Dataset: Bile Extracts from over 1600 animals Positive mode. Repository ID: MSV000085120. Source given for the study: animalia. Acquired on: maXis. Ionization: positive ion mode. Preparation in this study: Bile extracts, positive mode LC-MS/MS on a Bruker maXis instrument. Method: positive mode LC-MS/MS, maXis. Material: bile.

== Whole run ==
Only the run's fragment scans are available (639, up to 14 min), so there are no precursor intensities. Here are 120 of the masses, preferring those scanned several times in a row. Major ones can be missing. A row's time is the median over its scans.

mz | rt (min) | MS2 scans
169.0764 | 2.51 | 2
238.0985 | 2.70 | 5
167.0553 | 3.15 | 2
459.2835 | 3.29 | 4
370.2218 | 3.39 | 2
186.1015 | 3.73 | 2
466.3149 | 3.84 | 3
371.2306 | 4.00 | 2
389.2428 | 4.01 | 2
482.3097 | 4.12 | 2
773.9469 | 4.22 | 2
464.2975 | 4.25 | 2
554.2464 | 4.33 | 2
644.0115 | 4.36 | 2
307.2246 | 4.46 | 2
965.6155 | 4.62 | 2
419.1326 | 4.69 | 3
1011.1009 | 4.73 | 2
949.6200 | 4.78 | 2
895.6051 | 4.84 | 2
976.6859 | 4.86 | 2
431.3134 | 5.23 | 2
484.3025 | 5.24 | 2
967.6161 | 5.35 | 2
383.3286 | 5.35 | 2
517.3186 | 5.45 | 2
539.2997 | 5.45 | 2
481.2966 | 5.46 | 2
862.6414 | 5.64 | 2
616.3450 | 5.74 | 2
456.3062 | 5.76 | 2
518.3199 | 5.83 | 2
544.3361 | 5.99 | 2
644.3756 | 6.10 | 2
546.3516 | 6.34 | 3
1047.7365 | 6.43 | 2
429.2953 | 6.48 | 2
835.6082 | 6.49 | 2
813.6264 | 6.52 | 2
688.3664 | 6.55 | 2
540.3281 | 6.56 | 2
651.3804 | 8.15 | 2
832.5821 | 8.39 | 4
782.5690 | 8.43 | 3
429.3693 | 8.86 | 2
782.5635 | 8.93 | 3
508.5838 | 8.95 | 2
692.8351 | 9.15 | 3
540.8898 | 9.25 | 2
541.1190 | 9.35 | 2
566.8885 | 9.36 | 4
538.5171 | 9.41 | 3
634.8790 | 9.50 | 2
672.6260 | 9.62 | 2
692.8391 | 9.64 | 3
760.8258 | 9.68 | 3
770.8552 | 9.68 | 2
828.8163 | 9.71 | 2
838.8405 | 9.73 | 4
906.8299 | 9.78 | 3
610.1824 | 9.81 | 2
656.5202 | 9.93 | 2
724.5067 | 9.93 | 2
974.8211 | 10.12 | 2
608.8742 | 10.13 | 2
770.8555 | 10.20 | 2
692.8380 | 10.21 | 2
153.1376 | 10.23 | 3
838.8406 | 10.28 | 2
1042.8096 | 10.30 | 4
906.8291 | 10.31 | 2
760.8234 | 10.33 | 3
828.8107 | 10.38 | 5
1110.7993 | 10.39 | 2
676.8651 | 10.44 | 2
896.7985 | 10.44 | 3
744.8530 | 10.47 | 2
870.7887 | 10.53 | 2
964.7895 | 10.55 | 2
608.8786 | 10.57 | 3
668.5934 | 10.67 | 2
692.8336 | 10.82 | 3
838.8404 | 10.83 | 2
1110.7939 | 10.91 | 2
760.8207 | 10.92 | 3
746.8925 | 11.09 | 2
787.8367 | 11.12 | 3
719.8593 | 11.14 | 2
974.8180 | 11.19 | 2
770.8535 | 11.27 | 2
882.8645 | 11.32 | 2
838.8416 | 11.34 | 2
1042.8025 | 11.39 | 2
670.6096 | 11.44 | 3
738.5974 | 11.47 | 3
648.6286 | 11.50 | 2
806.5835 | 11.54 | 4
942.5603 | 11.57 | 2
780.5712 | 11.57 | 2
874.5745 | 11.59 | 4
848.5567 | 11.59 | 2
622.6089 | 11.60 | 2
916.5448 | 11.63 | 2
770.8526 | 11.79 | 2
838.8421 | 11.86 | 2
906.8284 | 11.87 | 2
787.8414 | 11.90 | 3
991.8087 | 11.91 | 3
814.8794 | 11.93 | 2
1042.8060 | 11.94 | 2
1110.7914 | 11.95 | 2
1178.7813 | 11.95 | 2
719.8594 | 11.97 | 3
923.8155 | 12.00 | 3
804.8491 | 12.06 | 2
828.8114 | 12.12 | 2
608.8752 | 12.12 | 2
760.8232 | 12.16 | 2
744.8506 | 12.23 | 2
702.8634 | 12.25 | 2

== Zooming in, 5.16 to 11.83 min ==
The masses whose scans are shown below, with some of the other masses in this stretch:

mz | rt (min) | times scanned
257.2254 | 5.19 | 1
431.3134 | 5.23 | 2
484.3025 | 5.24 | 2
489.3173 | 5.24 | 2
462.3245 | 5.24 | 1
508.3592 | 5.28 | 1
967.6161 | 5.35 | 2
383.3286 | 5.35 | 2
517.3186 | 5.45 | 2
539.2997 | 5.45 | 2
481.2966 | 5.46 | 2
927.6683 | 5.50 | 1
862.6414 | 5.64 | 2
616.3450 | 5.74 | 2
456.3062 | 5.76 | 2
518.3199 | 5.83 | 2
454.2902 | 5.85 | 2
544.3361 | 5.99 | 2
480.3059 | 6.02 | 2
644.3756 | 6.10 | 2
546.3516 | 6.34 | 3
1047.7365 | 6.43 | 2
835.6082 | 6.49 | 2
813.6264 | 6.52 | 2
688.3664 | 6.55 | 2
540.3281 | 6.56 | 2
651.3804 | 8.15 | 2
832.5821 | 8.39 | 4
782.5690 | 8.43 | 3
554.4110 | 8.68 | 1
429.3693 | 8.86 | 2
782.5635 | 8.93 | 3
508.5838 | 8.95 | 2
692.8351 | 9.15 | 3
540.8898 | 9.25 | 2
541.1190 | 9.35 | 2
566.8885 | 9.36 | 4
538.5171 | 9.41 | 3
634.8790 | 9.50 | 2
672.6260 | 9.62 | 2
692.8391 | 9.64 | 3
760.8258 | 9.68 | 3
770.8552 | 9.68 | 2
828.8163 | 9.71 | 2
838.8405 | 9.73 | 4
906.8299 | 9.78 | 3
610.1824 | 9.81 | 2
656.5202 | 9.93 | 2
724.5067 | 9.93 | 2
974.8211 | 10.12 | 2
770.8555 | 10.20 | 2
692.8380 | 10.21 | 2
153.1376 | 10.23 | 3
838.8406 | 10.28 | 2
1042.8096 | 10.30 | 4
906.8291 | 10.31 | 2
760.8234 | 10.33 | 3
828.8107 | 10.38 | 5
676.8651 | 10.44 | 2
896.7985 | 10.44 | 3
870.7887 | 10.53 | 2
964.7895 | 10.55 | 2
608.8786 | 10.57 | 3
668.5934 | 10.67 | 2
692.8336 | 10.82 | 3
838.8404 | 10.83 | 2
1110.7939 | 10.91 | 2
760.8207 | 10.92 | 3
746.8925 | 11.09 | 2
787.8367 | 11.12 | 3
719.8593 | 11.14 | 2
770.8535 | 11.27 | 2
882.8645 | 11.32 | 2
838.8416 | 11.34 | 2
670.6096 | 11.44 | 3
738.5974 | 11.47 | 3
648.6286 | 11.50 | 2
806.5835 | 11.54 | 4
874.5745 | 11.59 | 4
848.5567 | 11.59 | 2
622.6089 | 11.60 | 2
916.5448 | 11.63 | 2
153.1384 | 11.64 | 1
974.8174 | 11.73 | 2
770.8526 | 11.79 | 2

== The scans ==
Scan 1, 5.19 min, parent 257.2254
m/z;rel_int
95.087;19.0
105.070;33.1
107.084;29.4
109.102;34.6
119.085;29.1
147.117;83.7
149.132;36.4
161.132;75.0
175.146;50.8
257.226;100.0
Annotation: The ion is C19H29+.
Ranked candidates: Androstenol, CC12C=CCC1C1CCC3CC(O)CCC3(C)C1CC2 as [M+H-H2O]+, p=0.07; Androstane-3,17-diol, CC12CCC3C(CCC4CC(O)CCC43C)C1CCC2O as [M+H-2H2O]+, p=0.04; not listed, p=0.89
Assigned peaks: 257.226 C19H29+ (precursor); 161.132 C12H17+ (loss of C7H12); 149.132 C11H17+; 147.117 C11H15+; 119.085 C9H11+; 109.102 C8H13+; 105.070 C8H9+

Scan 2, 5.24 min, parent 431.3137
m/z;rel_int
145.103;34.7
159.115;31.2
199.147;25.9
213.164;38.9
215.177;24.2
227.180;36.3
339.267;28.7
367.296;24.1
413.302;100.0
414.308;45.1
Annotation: The ion is C27H43O4+. Likely class: Steroids and steroid derivatives.
Assigned peaks: 413.302 C27H41O3+ (loss of H2O); 367.296 C26H39O+ (loss of CH2O2 + H2O); 339.267 C24H35O+ (loss of C3H8O3); 227.180 C17H23+; 215.177 C16H23+; 213.164 C16H21+; 199.147 C15H19+

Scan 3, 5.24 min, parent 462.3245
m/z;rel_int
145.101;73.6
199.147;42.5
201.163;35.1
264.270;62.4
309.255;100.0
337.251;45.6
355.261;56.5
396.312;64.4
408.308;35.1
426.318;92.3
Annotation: Fragments with one fitting formula: 145.101 C11H13+.

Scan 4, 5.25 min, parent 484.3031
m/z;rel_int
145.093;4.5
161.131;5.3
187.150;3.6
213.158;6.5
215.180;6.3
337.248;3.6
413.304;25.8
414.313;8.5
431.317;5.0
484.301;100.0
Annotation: Unassigned.

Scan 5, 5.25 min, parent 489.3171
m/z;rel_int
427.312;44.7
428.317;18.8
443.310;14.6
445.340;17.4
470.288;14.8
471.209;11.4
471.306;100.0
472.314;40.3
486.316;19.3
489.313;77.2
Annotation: C27H46NaO6+; most likely C27H46O6 as [M+Na]+. No structure assigned. Likely class: Steroids and steroid derivatives. A better scan would help confirm this.
Ranked candidates for C27H46O6 [M+Na]+: CC(CCC(O)C(C)C(=O)O)C1CCC2C3C(O)CC4CC(O)CCC4(C)C3CC(O)C12C, p=0.07; CC(CCCC(C)(O)C(=O)O)C1CCC2C3C(O)CC4CC(O)CCC4(C)C3CC(O)C12C, p=0.05; not listed, p=0.88
Assigned peaks: 489.313 C27H46NaO6+ (precursor); 471.306 C27H44NaO5+ (loss of H2O); 443.310 C26H44NaO4+ (loss of CH2O2)

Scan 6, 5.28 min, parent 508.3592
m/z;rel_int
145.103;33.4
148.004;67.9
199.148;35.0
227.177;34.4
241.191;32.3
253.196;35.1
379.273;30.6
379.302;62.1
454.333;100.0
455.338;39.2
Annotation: C29H50NO6+; most likely C29H49NO6 as [M+H]+. No structure assigned. Likely class: Steroids and steroid derivatives.
Ranked candidates for C29H49NO6 [M+H]+: CC(CCCC(C)C1CCC2C3C(O)CC4CC(O)CCC4(C)C3CC(O)C12C)C(=O)NCC(=O)O (in silico), p=0.16; not listed, p=0.84
Assigned peaks: 454.333 C29H44NO3+ (loss of 3 H2O); 379.302 C20H43O6+; 253.196 C19H25+; 227.177 C17H23+; 199.148 C15H19+

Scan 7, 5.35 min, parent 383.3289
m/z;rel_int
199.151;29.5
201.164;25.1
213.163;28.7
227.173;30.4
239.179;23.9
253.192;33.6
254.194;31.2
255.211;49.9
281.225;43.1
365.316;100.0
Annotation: The ion is C27H43O+. A better scan would help confirm this.

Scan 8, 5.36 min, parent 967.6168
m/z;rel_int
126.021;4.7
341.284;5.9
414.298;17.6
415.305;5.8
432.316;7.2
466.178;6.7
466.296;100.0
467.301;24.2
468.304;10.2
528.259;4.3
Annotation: The ion is C52H91N2O10S2+. Likely class: Steroids and steroid derivatives.
Assigned peaks: 414.298 C26H40NO3+; 126.021 C2H8NO3S+

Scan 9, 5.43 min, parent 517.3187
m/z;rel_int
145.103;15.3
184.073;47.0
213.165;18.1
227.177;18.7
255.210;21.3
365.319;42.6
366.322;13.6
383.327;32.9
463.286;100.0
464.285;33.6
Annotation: Neutral losses: 3 H2O to 463.286.

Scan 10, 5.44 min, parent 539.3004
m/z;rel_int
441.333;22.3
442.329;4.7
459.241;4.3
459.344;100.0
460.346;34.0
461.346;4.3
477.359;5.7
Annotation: C27H48NaO7S+; most likely C27H48O7S as [M+Na]+. No structure assigned. Likely class: Steroids and steroid derivatives.
Assigned peaks: 459.344 C27H48NaO4+ (loss of SO3); 441.333 C27H46NaO3+ (loss of H2O4S)

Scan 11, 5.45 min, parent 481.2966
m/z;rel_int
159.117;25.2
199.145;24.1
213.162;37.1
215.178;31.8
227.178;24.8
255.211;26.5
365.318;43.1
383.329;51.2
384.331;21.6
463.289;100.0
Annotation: C27H45O5S+; most likely C27H48O7S as [M+H-2H2O]+. No structure assigned. Likely class: Steroids and steroid derivatives.
Ranked candidates for C27H48O7S [M+H-2H2O]+: CC(CCCC(C)C1CCC2C3C(O)CC4CC(O)CCC4(C)C3CC(O)C12C)COS(=O)(=O)O (in silico), p=0.10; not listed, p=0.90
Assigned peaks: 463.289 C27H43O4S+ (loss of H2O); 383.329 C27H43O+ (loss of H2O4S); 255.211 C19H27+; 227.178 C17H23+; 215.178 C16H23+; 213.162 C16H21+; 159.117 C12H15+

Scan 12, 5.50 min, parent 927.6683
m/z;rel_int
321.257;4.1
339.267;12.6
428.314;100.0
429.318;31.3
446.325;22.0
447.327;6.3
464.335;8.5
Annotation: The ion is C54H91N2O10+. Likely class: Steroids and steroid derivatives.
Ranked candidates for C27H45NO5 [2M+H]+: COC(=O)CNC(=O)CCC(C)C1CCC2C3C(O)CC4CC(O)CCC4(C)C3CCC12C, p=0.13; Sarcoursodeoxycholic acid, CC(CCC(=O)N(C)CC(=O)O)C1CCC2C3C(O)CC4CC(O)CCC4(C)C3CCC12C, p=0.10; Ala-HDCA, CC(NC(=O)CCC(C)C1CCC2C3CC(O)C4CC(O)CCC4(C)C3CCC12C)C(=O)O (in silico), p=0.07; Alanine conjugated chenodeoxycholic acid, CC(NC(=O)CCC(C)C1CCC2C3C(O)CC4CC(O)CCC4(C)C3CCC12C)C(=O)O, p=0.05; not listed, p=0.65
Assigned peaks: 464.335 C27H46NO5+; 446.325 C27H44NO4+; 428.314 C27H42NO3+; 339.267 C24H35O+; 321.257 C24H33+

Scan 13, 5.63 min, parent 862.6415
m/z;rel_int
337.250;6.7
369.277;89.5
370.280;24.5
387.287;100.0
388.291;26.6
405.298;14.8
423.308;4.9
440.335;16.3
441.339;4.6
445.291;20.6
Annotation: Tentative composition C50H88NO10+. Another ion of the same compound would help confirm this.
Assigned peaks: 440.335 C25H46NO5+; 423.308 C25H43O5+; 405.298 C25H41O4+; 387.287 C25H39O3+; 369.277 C25H37O2+; 337.250 C24H33O+

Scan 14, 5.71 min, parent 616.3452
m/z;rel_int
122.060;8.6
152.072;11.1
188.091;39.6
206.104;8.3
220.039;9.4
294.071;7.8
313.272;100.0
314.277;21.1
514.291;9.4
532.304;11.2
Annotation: C27H55NO12P+; most likely C27H54NO12P as [M+H]+. No structure assigned. Likely class: Glycerophospholipids.
Ranked candidates for C27H54NO12P [M+H]+: CCCCCCCCCCCCCCCC(=O)OCC(O)COP(=O)(O)OCCNCC1(O)OCC(O)C(O)C1O, p=0.41; CCCCCCCCCCCCCCCC(=O)OC(CO)COP(=O)(O)OCCNCC1(O)OCC(O)C(O)C1O, p=0.13; not listed, p=0.46
Assigned peaks: 532.304 C26H47NO8P+; 514.291 C26H45NO7P+; 313.272 C19H37O3+; 294.071 C10H17NO7P+; 206.104 C8H16NO5+; 188.091 C8H14NO4+; 122.060 C7H8NO+

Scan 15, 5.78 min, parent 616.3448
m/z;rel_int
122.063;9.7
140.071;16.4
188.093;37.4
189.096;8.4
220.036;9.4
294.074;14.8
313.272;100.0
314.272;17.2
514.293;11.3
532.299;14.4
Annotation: C27H55NO12P+; most likely C27H54NO12P as [M+H]+. No structure assigned. Likely class: Glycerophospholipids.
Ranked candidates for C27H54NO12P [M+H]+: CCCCCCCCCCCCCCCC(=O)OCC(O)COP(=O)(O)OCCNCC1(O)OCC(O)C(O)C1O, p=0.23; CCCCCCCCCCCCCCCC(=O)OC(CO)COP(=O)(O)OCCNCC1(O)OCC(O)C(O)C1O, p=0.09; not listed, p=0.68
Assigned peaks: 514.293 C26H45NO7P+; 313.272 C19H37O3+; 220.036 C7H11NO5P+; 188.093 C8H14NO4+; 140.071 C7H10NO2+

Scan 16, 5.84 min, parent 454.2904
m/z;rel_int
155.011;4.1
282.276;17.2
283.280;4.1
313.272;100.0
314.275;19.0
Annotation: Level 3: LPE 16:0 | C21H44NO7P | [M+H]+.
Assigned peaks: 313.272 C19H37O3+; 155.011 C3H8O5P+

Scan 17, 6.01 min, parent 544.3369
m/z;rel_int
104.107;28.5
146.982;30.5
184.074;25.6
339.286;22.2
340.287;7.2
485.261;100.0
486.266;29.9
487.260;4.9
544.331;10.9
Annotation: C26H52NNaO7P+; most likely C26H52NO7P as [M+Na]+. No structure assigned. Likely class: Glycerophospholipids.
Assigned peaks: 544.331 C26H52NNaO7P+ (precursor); 485.261 C23H43NaO7P+ (loss of C3H9N); 146.982 C2H5NaO4P+; 104.107 C5H14NO+

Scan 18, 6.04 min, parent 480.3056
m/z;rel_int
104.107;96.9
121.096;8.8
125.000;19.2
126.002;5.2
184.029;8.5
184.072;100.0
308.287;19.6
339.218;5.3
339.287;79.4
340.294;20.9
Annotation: The ion is C23H47NO7P+. Likely class: Glycerophospholipids.
Assigned peaks: 339.287 C21H39O3+; 184.072 C5H15NO4P+; 125.000 C2H6O4P+; 104.107 C5H14NO+

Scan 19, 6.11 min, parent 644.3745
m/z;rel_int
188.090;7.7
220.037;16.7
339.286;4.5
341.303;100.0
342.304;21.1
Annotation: The ion is C29H59NO12P+. Likely class: Glycerophospholipids.
Assigned peaks: 341.303 C21H41O3+; 339.286 C21H39O3+; 220.037 C7H11NO5P+; 188.090 C8H14NO4+

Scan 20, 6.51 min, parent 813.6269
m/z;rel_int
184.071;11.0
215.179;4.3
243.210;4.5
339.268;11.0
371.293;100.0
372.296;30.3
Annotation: The ion is C50H85O8+. Likely class: Steroids and steroid derivatives.
Ranked candidates for C25H42O4 [2M+H]+: COC(=O)CCC(C)C1CCC2C3CC(O)C4CC(O)CCC4(C)C3CCC12C, p=0.21; COC(=O)CCC(C)C1CCC2C3C(O)CC4CC(O)CCC4(C)C3CCC12C, p=0.14; Methyl Deoxycholate, COC(=O)CCC(C)C1CCC2C3CCC4CC(O)CCC4(C)C3CC(O)C12C, p=0.04; COC(=O)CCC(C)C1CCC2C3CCC4CC(O)CCC4(C)C3C(O)CC12C, p=0.04; COC(=O)CCC(C)C1CCC2C3CCC4(O)CC(O)CCC4(C)C3CCC12C, p=0.03; not listed, p=0.54
Assigned peaks: 371.293 C25H39O2+; 339.268 C24H35O+; 243.210 C18H27+; 215.179 C16H23+

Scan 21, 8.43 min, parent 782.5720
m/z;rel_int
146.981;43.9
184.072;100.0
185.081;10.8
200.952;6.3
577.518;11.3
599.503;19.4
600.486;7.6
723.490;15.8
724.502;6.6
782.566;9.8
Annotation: The ion is C42H82NNaO8P+. Likely class: Glycerophospholipids.
Assigned peaks: 782.566 C42H82NNaO8P+ (precursor); 723.490 C39H73NaO8P+ (loss of C3H9N); 185.081 C9H13O4+; 146.981 C2H5NaO4P+

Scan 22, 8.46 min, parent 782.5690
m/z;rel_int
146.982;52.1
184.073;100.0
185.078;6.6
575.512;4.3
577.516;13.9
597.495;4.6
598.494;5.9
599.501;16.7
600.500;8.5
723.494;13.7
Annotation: The ion is C42H82NNaO8P+. Likely class: Glycerophospholipids.
Assigned peaks: 723.494 C39H73NaO8P+ (loss of C3H9N); 146.982 C2H5NaO4P+

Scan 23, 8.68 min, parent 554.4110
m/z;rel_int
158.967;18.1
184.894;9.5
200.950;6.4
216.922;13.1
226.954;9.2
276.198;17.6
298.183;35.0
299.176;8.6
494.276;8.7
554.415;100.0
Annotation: Tentative composition C33H57NNaO4+. A better scan would help confirm this.

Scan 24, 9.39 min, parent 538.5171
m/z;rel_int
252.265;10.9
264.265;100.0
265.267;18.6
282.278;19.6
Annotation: Lipid: Cer 18:1;O2/16:0 (C34H67NO3, [M+H]+).
Assigned peaks: 282.278 C18H36NO+

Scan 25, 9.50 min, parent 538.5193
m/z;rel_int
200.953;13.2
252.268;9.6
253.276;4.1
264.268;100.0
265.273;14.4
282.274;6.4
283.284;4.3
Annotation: C34H67NO3, seen as [M+H]+: Cer 18:1;O2/16:0. Compound class: ceramide.
Assigned peaks: 264.268 C18H34N+; 252.268 C17H34N+

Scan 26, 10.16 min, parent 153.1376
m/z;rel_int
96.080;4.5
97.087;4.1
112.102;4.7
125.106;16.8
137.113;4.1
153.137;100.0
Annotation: The ion is C9H17N2+.
Assigned peaks: 153.137 C9H17N2+ (precursor); 125.106 C7H13N2+ (loss of C2H4); 96.080 C6H10N+ (loss of C3H7N)

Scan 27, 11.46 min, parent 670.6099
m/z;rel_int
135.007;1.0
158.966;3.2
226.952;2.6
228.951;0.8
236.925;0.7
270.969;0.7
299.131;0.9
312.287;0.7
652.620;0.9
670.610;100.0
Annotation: Reads as inorganic or metal-containing ion. A better scan would help confirm this.

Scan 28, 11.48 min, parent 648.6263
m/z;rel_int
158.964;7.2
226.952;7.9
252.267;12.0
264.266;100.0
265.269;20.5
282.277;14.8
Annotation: Lipid: Cer 18:1;O2/24:1 (C42H81NO3, [M+H]+). Double-bond positions are not determined.
Assigned peaks: 282.277 C18H36NO+; 264.266 C18H34N+; 252.267 C17H34N+

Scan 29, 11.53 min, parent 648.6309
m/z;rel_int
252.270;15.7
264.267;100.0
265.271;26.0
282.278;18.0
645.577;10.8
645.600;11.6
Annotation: Tentatively the lipid Cer 42:2;O2 (C42H81NO3, [M+H]+).
Assigned peaks: 282.278 C18H36NO+; 264.267 C18H34N+

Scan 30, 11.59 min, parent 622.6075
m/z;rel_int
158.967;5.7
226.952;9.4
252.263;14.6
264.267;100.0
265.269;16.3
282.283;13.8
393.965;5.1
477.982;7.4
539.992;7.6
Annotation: Likely the lipid Cer 40:1;O2 (C40H79NO3, [M+H]+).
Assigned peaks: 264.267 C18H34N+

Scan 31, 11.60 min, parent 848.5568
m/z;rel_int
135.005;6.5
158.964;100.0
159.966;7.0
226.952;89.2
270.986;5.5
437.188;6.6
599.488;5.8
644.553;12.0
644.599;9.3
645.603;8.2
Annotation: Tentative composition C46H84KNO8P+. Another ion of the same compound would help confirm this.
Assigned peaks: 644.599 C42H78NO3+

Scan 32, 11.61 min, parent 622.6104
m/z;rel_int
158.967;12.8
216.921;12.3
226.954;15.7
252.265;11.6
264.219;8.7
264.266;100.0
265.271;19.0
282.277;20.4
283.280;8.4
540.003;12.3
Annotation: [M+H]+ of Cer 18:1;O2/22:0, C40H79NO3 (rule-based lipid annotation).
Assigned peaks: 282.277 C18H36NO+; 264.266 C18H34N+

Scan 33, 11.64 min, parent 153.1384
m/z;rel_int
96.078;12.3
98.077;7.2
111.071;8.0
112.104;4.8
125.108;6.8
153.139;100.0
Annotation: The ion is C9H17N2+.

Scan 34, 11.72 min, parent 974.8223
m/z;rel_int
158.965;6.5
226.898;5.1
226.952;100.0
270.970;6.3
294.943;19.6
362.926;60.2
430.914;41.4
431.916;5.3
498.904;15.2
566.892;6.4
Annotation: Tentative composition C63H108NO6+. A better scan would help confirm this. Some main peaks are unassigned, so the spectrum may be mixed.

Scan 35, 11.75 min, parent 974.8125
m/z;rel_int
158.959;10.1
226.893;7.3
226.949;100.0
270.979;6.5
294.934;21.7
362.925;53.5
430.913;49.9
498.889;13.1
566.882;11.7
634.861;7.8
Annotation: Reads as salt cluster ion.

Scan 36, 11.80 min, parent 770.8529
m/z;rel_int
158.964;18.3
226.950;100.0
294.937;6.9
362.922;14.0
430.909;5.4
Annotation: Reads as salt cluster ion. A better scan would help confirm this.

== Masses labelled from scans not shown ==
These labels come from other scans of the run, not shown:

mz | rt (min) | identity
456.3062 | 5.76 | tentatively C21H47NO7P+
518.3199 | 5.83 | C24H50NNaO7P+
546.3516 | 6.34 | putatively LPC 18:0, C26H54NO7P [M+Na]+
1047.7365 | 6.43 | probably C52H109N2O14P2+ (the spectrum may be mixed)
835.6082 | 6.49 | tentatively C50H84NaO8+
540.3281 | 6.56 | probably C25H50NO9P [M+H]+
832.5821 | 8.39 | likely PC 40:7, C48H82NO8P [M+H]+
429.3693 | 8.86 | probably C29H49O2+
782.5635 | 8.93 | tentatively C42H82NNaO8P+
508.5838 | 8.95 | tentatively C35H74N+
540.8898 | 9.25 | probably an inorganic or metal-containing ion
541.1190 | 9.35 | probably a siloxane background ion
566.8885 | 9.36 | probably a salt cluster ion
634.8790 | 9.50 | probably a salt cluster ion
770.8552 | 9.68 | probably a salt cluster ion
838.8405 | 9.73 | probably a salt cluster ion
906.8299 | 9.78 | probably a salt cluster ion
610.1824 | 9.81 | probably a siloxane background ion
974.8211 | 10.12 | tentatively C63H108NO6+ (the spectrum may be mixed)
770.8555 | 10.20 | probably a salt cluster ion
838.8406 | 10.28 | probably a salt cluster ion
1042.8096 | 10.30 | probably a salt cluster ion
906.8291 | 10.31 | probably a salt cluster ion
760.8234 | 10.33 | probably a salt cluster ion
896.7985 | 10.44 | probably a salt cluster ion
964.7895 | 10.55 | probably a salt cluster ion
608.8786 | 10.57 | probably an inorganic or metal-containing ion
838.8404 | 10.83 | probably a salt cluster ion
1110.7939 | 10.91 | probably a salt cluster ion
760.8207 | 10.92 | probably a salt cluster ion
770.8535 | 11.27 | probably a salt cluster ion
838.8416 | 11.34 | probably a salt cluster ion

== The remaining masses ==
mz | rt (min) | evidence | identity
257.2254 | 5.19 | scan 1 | C19H29+
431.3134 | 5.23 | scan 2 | C27H43O4+
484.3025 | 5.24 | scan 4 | unlabelled
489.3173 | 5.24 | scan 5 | probably C27H46O6 [M+Na]+
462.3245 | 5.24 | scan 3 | unlabelled
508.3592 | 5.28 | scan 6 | probably C29H49NO6 [M+H]+
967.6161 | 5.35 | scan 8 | C52H91N2O10S2+
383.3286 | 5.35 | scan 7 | probably C27H43O+
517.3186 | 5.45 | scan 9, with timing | probably [M+H]+ of the molecule that gives 539.2997 (C27H48O7S)
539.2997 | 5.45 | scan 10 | probably C27H48O7S [M+Na]+
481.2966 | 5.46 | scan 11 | probably C27H48O7S [M+H-2H2O]+
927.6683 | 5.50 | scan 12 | C54H91N2O10+
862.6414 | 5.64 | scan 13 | tentatively C50H88NO10+
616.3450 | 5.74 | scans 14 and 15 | probably C27H54NO12P [M+H]+
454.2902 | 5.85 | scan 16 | LPE 16:0, C21H44NO7P [M+H]+
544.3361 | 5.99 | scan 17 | probably C26H52NO7P [M+Na]+
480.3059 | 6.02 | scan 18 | C23H47NO7P+
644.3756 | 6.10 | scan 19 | C29H59NO12P+
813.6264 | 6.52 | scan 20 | C50H85O8+
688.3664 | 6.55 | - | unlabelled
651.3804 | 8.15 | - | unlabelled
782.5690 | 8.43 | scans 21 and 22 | C42H82NNaO8P+
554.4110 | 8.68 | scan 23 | tentatively C33H57NNaO4+
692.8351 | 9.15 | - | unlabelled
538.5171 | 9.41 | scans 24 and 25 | Cer 18:1;O2/16:0, C34H67NO3 [M+H]+
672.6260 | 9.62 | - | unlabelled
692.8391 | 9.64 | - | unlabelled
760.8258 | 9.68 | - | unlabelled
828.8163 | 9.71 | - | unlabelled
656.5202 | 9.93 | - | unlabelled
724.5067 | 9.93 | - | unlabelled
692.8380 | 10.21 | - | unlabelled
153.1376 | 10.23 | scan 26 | C9H17N2+
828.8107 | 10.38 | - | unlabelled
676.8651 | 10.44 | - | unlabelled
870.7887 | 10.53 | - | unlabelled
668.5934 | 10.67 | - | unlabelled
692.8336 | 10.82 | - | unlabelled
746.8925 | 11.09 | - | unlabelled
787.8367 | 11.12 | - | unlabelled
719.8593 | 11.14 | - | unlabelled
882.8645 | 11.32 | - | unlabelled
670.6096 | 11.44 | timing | probably [M+Na]+ of the molecule that gives 648.6286 (Cer 18:1;O2/24:1)
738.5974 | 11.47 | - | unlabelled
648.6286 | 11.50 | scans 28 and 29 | Cer 18:1;O2/24:1, C42H81NO3 [M+H]+
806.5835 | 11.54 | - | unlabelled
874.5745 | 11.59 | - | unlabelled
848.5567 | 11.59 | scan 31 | tentatively C46H84KNO8P+
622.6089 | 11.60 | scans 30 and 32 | likely Cer 40:1;O2, C40H79NO3 [M+H]+
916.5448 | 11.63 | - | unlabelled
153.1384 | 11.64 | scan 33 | probably C9H17N2+
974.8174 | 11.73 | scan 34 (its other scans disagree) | tentatively C63H108NO6+ (the spectrum may be mixed)
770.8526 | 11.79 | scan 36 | probably a salt cluster ion

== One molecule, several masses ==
- At 5.45 min, 2 masses probably come from one molecule, C27H48O7S: 539.2997 [M+Na]+ and 517.3186 [M+H]+.
- At 11.50 min, 2 masses probably come from one molecule, Cer 18:1;O2/24:1 (C42H81NO3): 648.6286 [M+H]+ and 670.6096 [M+Na]+.